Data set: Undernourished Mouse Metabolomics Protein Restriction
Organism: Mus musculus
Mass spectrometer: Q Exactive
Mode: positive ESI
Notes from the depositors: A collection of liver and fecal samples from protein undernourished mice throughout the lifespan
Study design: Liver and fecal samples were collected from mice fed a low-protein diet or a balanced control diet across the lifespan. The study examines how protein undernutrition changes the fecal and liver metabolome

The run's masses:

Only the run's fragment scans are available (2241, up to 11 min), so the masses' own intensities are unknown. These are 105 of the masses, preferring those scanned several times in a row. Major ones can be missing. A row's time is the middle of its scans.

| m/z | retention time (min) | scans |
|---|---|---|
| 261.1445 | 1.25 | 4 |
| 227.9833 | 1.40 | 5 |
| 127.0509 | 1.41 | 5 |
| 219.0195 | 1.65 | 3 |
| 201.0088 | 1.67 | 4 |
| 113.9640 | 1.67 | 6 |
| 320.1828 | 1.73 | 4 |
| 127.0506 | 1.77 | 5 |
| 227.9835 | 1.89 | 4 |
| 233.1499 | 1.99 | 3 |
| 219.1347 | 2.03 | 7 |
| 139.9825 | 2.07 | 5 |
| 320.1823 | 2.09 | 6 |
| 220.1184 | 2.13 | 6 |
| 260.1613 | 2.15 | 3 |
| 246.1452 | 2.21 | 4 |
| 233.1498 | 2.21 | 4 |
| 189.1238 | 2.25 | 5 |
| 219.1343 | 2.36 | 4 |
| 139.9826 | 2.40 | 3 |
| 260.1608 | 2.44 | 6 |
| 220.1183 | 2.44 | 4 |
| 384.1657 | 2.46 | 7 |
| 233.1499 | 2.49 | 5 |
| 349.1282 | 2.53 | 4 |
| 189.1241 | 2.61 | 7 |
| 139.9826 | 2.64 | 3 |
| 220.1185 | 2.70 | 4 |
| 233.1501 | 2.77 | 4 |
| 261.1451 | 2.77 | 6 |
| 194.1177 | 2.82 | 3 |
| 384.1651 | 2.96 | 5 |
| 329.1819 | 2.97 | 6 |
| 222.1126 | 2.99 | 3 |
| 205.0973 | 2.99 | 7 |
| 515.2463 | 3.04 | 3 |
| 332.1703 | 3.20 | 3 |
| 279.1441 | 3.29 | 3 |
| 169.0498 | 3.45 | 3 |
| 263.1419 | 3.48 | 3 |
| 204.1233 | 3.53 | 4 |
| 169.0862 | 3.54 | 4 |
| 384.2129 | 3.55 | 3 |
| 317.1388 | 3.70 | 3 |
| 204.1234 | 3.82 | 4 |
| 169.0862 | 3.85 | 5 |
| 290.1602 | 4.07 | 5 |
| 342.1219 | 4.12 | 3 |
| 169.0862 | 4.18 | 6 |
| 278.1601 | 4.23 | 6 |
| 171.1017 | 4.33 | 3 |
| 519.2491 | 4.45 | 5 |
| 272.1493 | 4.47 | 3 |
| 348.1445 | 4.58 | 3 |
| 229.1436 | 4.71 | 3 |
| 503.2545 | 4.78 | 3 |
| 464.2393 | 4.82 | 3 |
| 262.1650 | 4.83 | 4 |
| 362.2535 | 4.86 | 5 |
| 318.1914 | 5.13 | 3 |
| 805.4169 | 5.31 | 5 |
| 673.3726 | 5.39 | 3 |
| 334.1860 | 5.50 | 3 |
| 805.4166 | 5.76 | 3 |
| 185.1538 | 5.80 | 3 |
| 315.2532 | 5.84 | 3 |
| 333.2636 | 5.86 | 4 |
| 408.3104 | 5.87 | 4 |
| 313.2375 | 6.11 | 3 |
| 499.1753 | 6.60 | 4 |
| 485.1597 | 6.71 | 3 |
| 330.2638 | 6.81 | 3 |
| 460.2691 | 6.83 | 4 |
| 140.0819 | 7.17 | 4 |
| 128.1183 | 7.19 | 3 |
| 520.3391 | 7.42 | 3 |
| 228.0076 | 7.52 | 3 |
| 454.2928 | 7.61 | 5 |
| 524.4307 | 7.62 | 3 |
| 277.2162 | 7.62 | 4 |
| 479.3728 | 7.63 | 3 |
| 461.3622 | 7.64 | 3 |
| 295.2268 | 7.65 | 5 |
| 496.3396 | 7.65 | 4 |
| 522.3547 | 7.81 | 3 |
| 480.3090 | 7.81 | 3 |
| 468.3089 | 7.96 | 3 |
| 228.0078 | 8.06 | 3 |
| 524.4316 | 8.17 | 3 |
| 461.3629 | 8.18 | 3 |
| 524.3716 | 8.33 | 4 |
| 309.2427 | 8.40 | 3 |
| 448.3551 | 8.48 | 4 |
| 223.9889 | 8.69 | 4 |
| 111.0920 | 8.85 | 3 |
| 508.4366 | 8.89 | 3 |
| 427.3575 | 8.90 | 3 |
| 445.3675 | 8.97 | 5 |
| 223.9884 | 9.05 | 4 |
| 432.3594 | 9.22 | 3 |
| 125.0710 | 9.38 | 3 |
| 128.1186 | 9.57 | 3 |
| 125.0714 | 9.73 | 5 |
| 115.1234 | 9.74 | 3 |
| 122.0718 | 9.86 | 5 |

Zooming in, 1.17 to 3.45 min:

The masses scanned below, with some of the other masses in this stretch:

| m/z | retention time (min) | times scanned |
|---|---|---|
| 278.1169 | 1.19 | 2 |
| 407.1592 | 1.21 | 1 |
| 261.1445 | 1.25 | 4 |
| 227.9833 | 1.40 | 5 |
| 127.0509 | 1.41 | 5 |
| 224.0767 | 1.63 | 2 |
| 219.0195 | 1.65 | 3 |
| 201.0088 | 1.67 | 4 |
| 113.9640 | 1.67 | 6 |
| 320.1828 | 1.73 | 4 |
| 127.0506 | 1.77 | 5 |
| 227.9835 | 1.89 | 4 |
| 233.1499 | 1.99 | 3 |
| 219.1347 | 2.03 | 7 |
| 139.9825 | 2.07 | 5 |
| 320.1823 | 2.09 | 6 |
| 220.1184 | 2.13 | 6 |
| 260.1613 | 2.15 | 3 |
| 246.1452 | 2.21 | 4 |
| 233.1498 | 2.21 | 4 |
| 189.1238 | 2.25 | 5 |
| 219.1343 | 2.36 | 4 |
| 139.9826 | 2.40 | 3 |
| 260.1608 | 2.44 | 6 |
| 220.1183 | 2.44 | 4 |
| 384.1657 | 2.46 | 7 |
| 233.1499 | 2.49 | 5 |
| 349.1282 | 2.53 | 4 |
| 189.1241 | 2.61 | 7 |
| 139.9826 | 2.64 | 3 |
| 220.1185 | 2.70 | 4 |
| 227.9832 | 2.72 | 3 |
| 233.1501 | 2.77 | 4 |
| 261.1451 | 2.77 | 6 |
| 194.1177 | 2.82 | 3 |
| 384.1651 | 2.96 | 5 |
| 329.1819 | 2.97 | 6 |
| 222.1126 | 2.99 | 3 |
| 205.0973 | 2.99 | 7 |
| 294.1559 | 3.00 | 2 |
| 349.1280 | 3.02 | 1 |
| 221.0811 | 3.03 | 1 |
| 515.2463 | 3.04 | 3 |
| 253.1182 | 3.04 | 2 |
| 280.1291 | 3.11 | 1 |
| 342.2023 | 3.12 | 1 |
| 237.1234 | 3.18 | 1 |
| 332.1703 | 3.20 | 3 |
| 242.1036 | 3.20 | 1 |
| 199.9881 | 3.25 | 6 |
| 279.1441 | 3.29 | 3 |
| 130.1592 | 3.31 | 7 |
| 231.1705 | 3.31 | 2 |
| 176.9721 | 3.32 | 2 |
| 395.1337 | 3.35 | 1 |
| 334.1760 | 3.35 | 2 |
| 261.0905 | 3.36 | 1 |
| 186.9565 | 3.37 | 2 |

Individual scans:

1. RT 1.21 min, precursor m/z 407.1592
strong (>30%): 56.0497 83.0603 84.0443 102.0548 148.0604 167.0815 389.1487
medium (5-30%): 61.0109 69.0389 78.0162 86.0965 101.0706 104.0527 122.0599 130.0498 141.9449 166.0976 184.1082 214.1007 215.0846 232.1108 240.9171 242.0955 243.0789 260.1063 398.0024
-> Likely formula C15H26N4O7S ([M+H]+, ion C15H27N4O7S+).
Structure candidates for C15H26N4O7S [M+H]+, most likely first: Gln-Met-Glu, CSCCC(NC(=O)C(N)CCC(N)=O)C(=O)NC(CCC(=O)O)C(=O)O 0.47; none of these 0.53
Assigned peaks: 389.1487 = C15H25N4O6S+; 260.1063 = C10H18N3O3S+; 243.0789 = C10H15N2O3S+; 242.0955 = C10H16N3O2S+; 232.1108 = C9H18N3O2S+; 215.0846 = C9H15N2O2S+; 214.1007 = C9H16N3OS+; 184.1082 = C8H14N3O2+; 167.0815 = C8H11N2O2+; 166.0976 = C8H12N3O+; 148.0604 = C5H10NO4+; 130.0498 = C5H8NO3+; 122.0599 = C7H8NO+; 104.0527 = C4H10NS+; 102.0548 = C4H8NO2+; 101.0706 = C4H9N2O+; 86.0965 = C5H12N+; 84.0443 = C4H6NO+; 83.0603 = C4H7N2+; 61.0109 = C2H5S+; 56.0497 = C3H6N+

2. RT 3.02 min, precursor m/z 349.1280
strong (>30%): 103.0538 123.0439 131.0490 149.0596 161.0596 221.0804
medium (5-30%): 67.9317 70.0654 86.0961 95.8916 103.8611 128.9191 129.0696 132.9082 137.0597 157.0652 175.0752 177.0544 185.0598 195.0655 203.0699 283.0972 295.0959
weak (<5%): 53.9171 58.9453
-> Tentative composition C18H21O7+.
Assigned peaks: 295.0959 = C18H15O4+; 283.0972 = C17H15O4+; 221.0804 = C12H13O4+; 203.0699 = C12H11O3+; 195.0655 = C10H11O4+; 185.0598 = C12H9O2+; 177.0544 = C10H9O3+; 175.0752 = C11H11O2+; 161.0596 = C10H9O2+; 157.0652 = C11H9O+; 149.0596 = C9H9O2+; 137.0597 = C8H9O2+; 131.0490 = C9H7O+; 129.0696 = C10H9+; 123.0439 = C7H7O2+; 103.0538 = C8H7+

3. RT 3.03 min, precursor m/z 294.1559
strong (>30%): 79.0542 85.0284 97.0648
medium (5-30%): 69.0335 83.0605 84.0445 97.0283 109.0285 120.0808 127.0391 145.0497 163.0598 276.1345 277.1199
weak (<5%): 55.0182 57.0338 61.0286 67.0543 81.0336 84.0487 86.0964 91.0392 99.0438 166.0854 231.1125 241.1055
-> Likely formula C12H20O7 ([M+NH4]+, ion C12H24NO7+).
Structure candidates for C12H20O7 [M+NH4]+, most likely first: O=C1CCC(OC2OC(CO)C(O)C(O)C2O)CC1 0.07; OCC1OC(OC2CC=CCC2O)C(O)C(O)C1O (in silico) 0.06; none of these 0.87
Assigned peaks: 163.0598 = C6H11O5+; 145.0497 = C6H9O4+; 127.0391 = C6H7O3+; 109.0285 = C6H5O2+; 97.0648 = C6H9O+; 97.0283 = C5H5O2+; 85.0284 = C4H5O2+; 79.0542 = C6H7+; 69.0335 = C4H5O+; 61.0286 = C2H5O2+

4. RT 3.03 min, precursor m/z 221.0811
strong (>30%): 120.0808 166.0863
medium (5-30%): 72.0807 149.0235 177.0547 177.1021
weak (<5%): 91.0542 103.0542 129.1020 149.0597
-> By mass alone: 72.0807 C4H10N+. Formula: undetermined. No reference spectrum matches.

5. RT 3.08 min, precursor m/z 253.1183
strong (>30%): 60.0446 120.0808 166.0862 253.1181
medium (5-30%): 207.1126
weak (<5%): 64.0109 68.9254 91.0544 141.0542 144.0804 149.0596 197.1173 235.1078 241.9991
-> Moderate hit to Ser-phe, NC(CO)C(=O)NC(Cc1ccccc1)C(=O)O; C12H16N2O4 as [M+H]+. The formula is firmer than the structure. Compound class: Organic acids and derivatives / Carboxylic acids and derivatives.
Assigned peaks: 253.1181 = C12H17N2O4+ (precursor); 235.1078 = C12H15N2O3+; 207.1126 = C11H15N2O2+; 166.0862 = C9H12NO2+; 149.0596 = C9H9O2+; 144.0804 = C10H10N+; 120.0808 = C8H10N+; 60.0446 = C2H6NO+

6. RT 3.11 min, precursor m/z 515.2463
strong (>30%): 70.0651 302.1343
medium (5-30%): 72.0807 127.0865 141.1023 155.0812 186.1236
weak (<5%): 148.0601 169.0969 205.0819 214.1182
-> Likely formula C21H34N6O9 ([M+H]+, ion C21H35N6O9+). Class: Carboxylic acids and derivatives.
Structure candidates for C21H34N6O9 [M+H]+, most likely first: CC(C)C(NC(=O)C(N)CC(N)=O)C(=O)N1CCCC1C(=O)NCC(=O)NC(CCC(=O)O)C(=O)O (in silico) 0.21; none of these 0.79
Assigned peaks: 302.1343 = C12H20N3O6+; 186.1236 = C8H16N3O2+; 155.0812 = C7H11N2O2+; 141.1023 = C7H13N2O+; 127.0865 = C6H11N2O+; 72.0807 = C4H10N+; 70.0651 = C4H8N+

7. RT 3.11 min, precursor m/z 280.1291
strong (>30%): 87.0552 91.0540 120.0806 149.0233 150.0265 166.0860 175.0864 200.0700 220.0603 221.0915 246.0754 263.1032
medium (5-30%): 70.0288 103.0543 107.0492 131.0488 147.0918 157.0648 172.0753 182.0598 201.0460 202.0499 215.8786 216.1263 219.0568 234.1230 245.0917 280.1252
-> Level 3: C13H17N3O4 | [M+H]+ | asparaginyl-phenylalanine or isomer | NC(=O)CC(N)C(=O)NC(Cc1ccccc1)C(=O)O. Compound class: Organic acids and derivatives / Carboxylic acids and derivatives.
Assigned peaks: 263.1032 = C13H15N2O4+; 245.0917 = C13H13N2O3+; 234.1230 = C12H16N3O2+; 221.0915 = C11H13N2O3+; 200.0700 = C12H10NO2+; 182.0598 = C12H8NO+; 175.0864 = C10H11N2O+; 172.0753 = C11H10NO+; 166.0860 = C9H12NO2+; 157.0648 = C11H9O+; 149.0233 = C8H5O3+; 131.0488 = C9H7O+; 120.0806 = C8H10N+; 107.0492 = C7H7O+; 103.0543 = C8H7+; 91.0540 = C7H7+; 87.0552 = C3H7N2O+

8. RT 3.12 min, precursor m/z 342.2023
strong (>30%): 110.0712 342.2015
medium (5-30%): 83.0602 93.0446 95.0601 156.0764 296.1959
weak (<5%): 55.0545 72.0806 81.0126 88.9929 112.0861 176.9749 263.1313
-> Likely formula C16H27N3O5 ([M+H]+, ion C16H28N3O5+). Class: Carboxylic acids and derivatives.
Structure candidates for C16H27N3O5 [M+H]+, most likely first: O=C(CC(O)CCCCCCCO)NC(Cc1cnc[nH]1)C(=O)O (in silico) 0.16; none of these 0.84
Assigned peaks: 342.2015 = C16H28N3O5+ (precursor); 296.1959 = C15H26N3O3+; 156.0764 = C6H10N3O2+; 112.0861 = C5H10N3+; 110.0712 = C5H8N3+; 95.0601 = C5H7N2+; 93.0446 = C5H5N2+; 83.0602 = C4H7N2+; 72.0806 = C4H10N+; 55.0545 = C4H7+

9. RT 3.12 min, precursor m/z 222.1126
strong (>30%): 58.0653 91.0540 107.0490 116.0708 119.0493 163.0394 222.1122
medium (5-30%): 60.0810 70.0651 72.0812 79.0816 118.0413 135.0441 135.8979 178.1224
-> Ion formula C12H16NO3+; adduct and structure open.
Assigned peaks: 222.1122 = C12H16NO3+ (precursor); 178.1224 = C11H16NO+; 163.0394 = C9H7O3+; 135.0441 = C8H7O2+; 119.0493 = C8H7O+; 118.0413 = C8H6O+•; 116.0708 = C5H10NO2+; 107.0490 = C7H7O+; 91.0540 = C7H7+; 72.0812 = C4H10N+; 70.0651 = C4H8N+; 60.0810 = C3H10N+; 58.0653 = C3H8N+

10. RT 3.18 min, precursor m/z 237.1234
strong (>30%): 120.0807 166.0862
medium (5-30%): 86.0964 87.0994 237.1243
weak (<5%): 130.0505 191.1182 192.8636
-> Likely formula C12H16N2O3 ([M+H]+, ion C12H17N2O3+). Class: Carboxylic acids and derivatives.
Structure candidates for C12H16N2O3 [M+H]+, most likely first: Ala-phe, CC(N)C(=O)NC(Cc1ccccc1)C(=O)O 0.30; none of these 0.70
Assigned peaks: 237.1243 = C12H17N2O3+ (precursor); 191.1182 = C11H15N2O+; 166.0862 = C9H12NO2+; 130.0505 = C5H8NO3+; 120.0807 = C8H10N+; 86.0964 = C5H12N+

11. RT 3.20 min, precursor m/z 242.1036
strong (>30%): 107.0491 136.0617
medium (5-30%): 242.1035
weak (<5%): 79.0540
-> Likely formula C12H11N5O ([M+H]+, ion C12H12N5O+). Class: Imidazopyrimidines.
Assigned peaks: 242.1035 = C12H12N5O+ (precursor); 136.0617 = C5H6N5+; 107.0491 = C7H7O+

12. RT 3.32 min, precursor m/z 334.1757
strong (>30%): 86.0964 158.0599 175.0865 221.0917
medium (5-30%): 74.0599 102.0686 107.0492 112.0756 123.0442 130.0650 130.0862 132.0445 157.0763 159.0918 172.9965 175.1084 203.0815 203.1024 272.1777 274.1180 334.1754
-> Likely formula C17H23N3O4 ([M+H]+, ion C17H24N3O4+).
Structure candidates for C17H23N3O4 [M+H]+, most likely first: CC(C)CC(NC(=O)C(N)CC1C(=O)Nc2ccccc21)C(=O)O 0.14; CC(C)CC(N)C(=O)NC(CC1C(=O)Nc2ccccc21)C(=O)O (in silico) 0.07; none of these 0.79
Assigned peaks: 334.1754 = C17H24N3O4+ (precursor); 274.1180 = C14H16N3O3+; 221.0917 = C11H13N2O3+; 203.1024 = C8H15N2O4+; 203.0815 = C11H11N2O2+; 175.1084 = C7H15N2O3+; 175.0865 = C10H11N2O+; 159.0918 = C10H11N2+; 158.0599 = C10H8NO+; 157.0763 = C10H9N2+; 132.0445 = C8H6NO+; 130.0862 = C6H12NO2+; 130.0650 = C9H8N+; 123.0442 = C7H7O2+; 112.0756 = C6H10NO+; 107.0492 = C7H7O+; 86.0964 = C5H12N+; 74.0599 = C3H8NO+

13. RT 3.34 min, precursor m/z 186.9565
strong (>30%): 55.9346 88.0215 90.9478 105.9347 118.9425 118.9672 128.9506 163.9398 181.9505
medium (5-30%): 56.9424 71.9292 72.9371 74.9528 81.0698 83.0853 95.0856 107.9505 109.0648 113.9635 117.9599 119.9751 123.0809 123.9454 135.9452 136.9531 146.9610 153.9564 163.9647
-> Likely inorganic or metal-containing ion.

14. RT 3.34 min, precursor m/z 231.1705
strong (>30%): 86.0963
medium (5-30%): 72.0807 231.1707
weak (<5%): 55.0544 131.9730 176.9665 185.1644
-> Tentatively H-Ile-Val-OH, CCC(C)C(N)C(=O)NC(C(=O)O)C(C)C or a related isomer (C11H22N2O3, [M+H]+). Class: Carboxylic acids and derivatives.
Assigned peaks: 231.1707 = C11H23N2O3+ (precursor); 86.0963 = C5H12N+; 72.0807 = C4H10N+

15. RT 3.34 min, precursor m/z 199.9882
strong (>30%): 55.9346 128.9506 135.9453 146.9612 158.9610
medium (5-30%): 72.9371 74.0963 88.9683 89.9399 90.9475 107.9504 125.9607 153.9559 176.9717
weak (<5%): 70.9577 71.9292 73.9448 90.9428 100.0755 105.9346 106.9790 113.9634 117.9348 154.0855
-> Likely inorganic or metal-containing ion.

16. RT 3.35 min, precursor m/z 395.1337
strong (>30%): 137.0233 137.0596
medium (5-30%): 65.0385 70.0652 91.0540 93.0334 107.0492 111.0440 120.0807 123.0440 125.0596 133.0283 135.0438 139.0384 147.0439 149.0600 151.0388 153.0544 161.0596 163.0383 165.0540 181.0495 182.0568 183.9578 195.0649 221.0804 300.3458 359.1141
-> Ion formula C19H23O9+; adduct and structure open.
Assigned peaks: 221.0804 = C12H13O4+; 195.0649 = C10H11O4+; 181.0495 = C9H9O4+; 165.0540 = C9H9O3+; 163.0383 = C9H7O3+; 161.0596 = C10H9O2+; 153.0544 = C8H9O3+; 151.0388 = C8H7O3+; 149.0600 = C9H9O2+; 147.0439 = C9H7O2+; 139.0384 = C7H7O3+; 137.0596 = C8H9O2+; 137.0233 = C7H5O3+; 135.0438 = C8H7O2+; 133.0283 = C8H5O2+; 125.0596 = C7H9O2+; 123.0440 = C7H7O2+; 111.0440 = C6H7O2+; 107.0492 = C7H7O+; 93.0334 = C6H5O+; 91.0540 = C7H7+; 65.0385 = C5H5+

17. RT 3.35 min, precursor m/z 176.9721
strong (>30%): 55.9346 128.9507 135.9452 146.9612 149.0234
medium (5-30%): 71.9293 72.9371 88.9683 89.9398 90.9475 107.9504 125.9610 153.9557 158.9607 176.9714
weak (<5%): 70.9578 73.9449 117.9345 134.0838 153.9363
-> Likely inorganic or metal-containing ion.

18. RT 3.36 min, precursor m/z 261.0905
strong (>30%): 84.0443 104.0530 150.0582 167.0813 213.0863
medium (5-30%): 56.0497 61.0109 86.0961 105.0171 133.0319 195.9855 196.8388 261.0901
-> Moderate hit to PyroGlu-Met, CSCCC(NC(=O)C1CCC(=O)N1)C(=O)O; C10H16N2O4S as [M+H]+. The formula is firmer than the structure. Belongs to Organic acids and derivatives > Carboxylic acids and derivatives.
Assigned peaks: 261.0901 = C10H17N2O4S+ (precursor); 213.0863 = C9H13N2O4+; 167.0813 = C8H11N2O2+; 150.0582 = C5H12NO2S+; 133.0319 = C5H9O2S+; 104.0530 = C4H10NS+; 86.0961 = C5H12N+; 84.0443 = C4H6NO+

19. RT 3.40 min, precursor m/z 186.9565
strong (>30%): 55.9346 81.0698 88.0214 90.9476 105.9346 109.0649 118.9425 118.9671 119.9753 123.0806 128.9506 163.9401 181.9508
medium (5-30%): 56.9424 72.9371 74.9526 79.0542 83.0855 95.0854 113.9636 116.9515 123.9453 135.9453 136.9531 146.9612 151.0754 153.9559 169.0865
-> Likely inorganic or metal-containing ion.

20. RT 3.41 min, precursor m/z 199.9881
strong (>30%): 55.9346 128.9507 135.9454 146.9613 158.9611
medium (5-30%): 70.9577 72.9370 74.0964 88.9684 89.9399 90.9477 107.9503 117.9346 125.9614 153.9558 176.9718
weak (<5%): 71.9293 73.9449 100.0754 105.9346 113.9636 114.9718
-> Likely inorganic or metal-containing ion.

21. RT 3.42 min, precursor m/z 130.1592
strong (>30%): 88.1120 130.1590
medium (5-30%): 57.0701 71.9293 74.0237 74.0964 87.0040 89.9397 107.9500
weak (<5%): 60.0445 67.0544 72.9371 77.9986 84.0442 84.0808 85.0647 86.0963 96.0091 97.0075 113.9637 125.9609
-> Tentative composition C8H20N+.
Assigned peaks: 130.1590 = C8H20N+ (precursor); 88.1120 = C5H14N+; 74.0964 = C4H12N+; 57.0701 = C4H9+

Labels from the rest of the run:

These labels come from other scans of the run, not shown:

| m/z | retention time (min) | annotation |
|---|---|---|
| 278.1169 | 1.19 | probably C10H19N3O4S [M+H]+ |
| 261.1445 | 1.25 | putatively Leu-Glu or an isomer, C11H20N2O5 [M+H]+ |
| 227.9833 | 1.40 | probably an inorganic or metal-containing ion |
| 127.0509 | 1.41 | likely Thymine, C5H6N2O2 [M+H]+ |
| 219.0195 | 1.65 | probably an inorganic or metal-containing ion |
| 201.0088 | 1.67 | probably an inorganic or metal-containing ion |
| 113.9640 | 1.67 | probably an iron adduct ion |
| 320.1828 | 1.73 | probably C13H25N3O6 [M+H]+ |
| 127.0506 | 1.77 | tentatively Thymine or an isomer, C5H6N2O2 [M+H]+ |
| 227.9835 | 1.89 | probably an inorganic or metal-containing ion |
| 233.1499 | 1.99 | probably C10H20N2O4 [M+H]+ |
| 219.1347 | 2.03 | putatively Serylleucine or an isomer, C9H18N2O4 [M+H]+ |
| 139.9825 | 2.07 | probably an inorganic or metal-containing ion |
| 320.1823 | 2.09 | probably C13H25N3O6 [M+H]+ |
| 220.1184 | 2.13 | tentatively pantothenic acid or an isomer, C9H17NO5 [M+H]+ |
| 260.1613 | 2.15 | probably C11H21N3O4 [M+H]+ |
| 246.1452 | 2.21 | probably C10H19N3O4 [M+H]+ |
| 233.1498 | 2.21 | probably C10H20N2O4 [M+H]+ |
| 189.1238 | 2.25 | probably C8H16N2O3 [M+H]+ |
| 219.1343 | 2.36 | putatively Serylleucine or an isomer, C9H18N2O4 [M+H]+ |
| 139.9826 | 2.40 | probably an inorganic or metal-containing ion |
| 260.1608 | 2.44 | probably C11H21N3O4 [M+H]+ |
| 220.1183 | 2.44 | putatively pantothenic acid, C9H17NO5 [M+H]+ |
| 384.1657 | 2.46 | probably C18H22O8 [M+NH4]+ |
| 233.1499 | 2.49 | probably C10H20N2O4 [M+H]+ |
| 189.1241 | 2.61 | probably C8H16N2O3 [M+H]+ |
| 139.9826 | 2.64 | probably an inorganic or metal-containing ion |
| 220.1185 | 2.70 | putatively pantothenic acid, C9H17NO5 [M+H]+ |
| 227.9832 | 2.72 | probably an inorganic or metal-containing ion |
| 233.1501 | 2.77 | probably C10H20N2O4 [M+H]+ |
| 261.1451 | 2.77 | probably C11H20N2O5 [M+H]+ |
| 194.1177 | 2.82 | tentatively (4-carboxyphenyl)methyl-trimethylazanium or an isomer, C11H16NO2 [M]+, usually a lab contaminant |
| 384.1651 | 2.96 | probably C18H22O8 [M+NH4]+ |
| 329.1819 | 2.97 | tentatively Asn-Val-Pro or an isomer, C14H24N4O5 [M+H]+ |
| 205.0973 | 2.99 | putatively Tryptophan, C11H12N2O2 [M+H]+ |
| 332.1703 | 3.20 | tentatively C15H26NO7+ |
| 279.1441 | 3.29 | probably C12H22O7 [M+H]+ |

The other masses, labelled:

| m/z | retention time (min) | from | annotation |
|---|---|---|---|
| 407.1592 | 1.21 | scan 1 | probably C15H26N4O7S [M+H]+ |
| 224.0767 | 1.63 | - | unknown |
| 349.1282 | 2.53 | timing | probably [M+H-H2O]+ of the molecule that gives 384.1657 (C18H22O8) |
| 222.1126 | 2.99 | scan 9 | C12H16NO3+ |
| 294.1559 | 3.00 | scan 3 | probably C12H20O7 [M+NH4]+ |
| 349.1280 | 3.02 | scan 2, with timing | probably [M+H-H2O]+ of the molecule that gives 384.1651 (C18H22O8) |
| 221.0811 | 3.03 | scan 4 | unknown |
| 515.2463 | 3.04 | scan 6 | probably C21H34N6O9 [M+H]+ |
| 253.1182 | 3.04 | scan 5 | tentatively Ser-phe or an isomer, C12H16N2O4 [M+H]+ |
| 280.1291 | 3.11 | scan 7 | tentatively asparaginyl-phenylalanine or an isomer, C13H17N3O4 [M+H]+ |
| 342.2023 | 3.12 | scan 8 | probably C16H27N3O5 [M+H]+ |
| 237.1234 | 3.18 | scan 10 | probably C12H16N2O3 [M+H]+ |
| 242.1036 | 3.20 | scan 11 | probably C12H11N5O [M+H]+ |
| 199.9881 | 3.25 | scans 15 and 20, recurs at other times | probably an inorganic or metal-containing ion (perhaps background, or a peak's tail) |
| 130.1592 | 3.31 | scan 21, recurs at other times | tentatively C8H20N+ (perhaps background, or a peak's tail) |
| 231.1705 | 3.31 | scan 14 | tentatively H-Ile-Val-OH or an isomer, C11H22N2O3 [M+H]+ |
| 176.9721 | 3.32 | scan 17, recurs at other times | probably an inorganic or metal-containing ion (perhaps background, or a peak's tail) |
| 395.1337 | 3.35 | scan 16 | C19H23O9+ |
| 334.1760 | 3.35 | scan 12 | probably C17H23N3O4 [M+H]+ |
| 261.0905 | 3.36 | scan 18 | tentatively PyroGlu-Met or an isomer, C10H16N2O4S [M+H]+ |
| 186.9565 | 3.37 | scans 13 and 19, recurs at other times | probably an inorganic or metal-containing ion (perhaps background, or a peak's tail) |

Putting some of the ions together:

- At 2.46 min, 2 masses probably come from one molecule, C18H22O8: 384.1657 [M+NH4]+ and 349.1282 [M+H-H2O]+.
- At 2.96 min, 2 masses probably come from one molecule, C18H22O8: 384.1651 [M+NH4]+ and 349.1280 [M+H-H2O]+.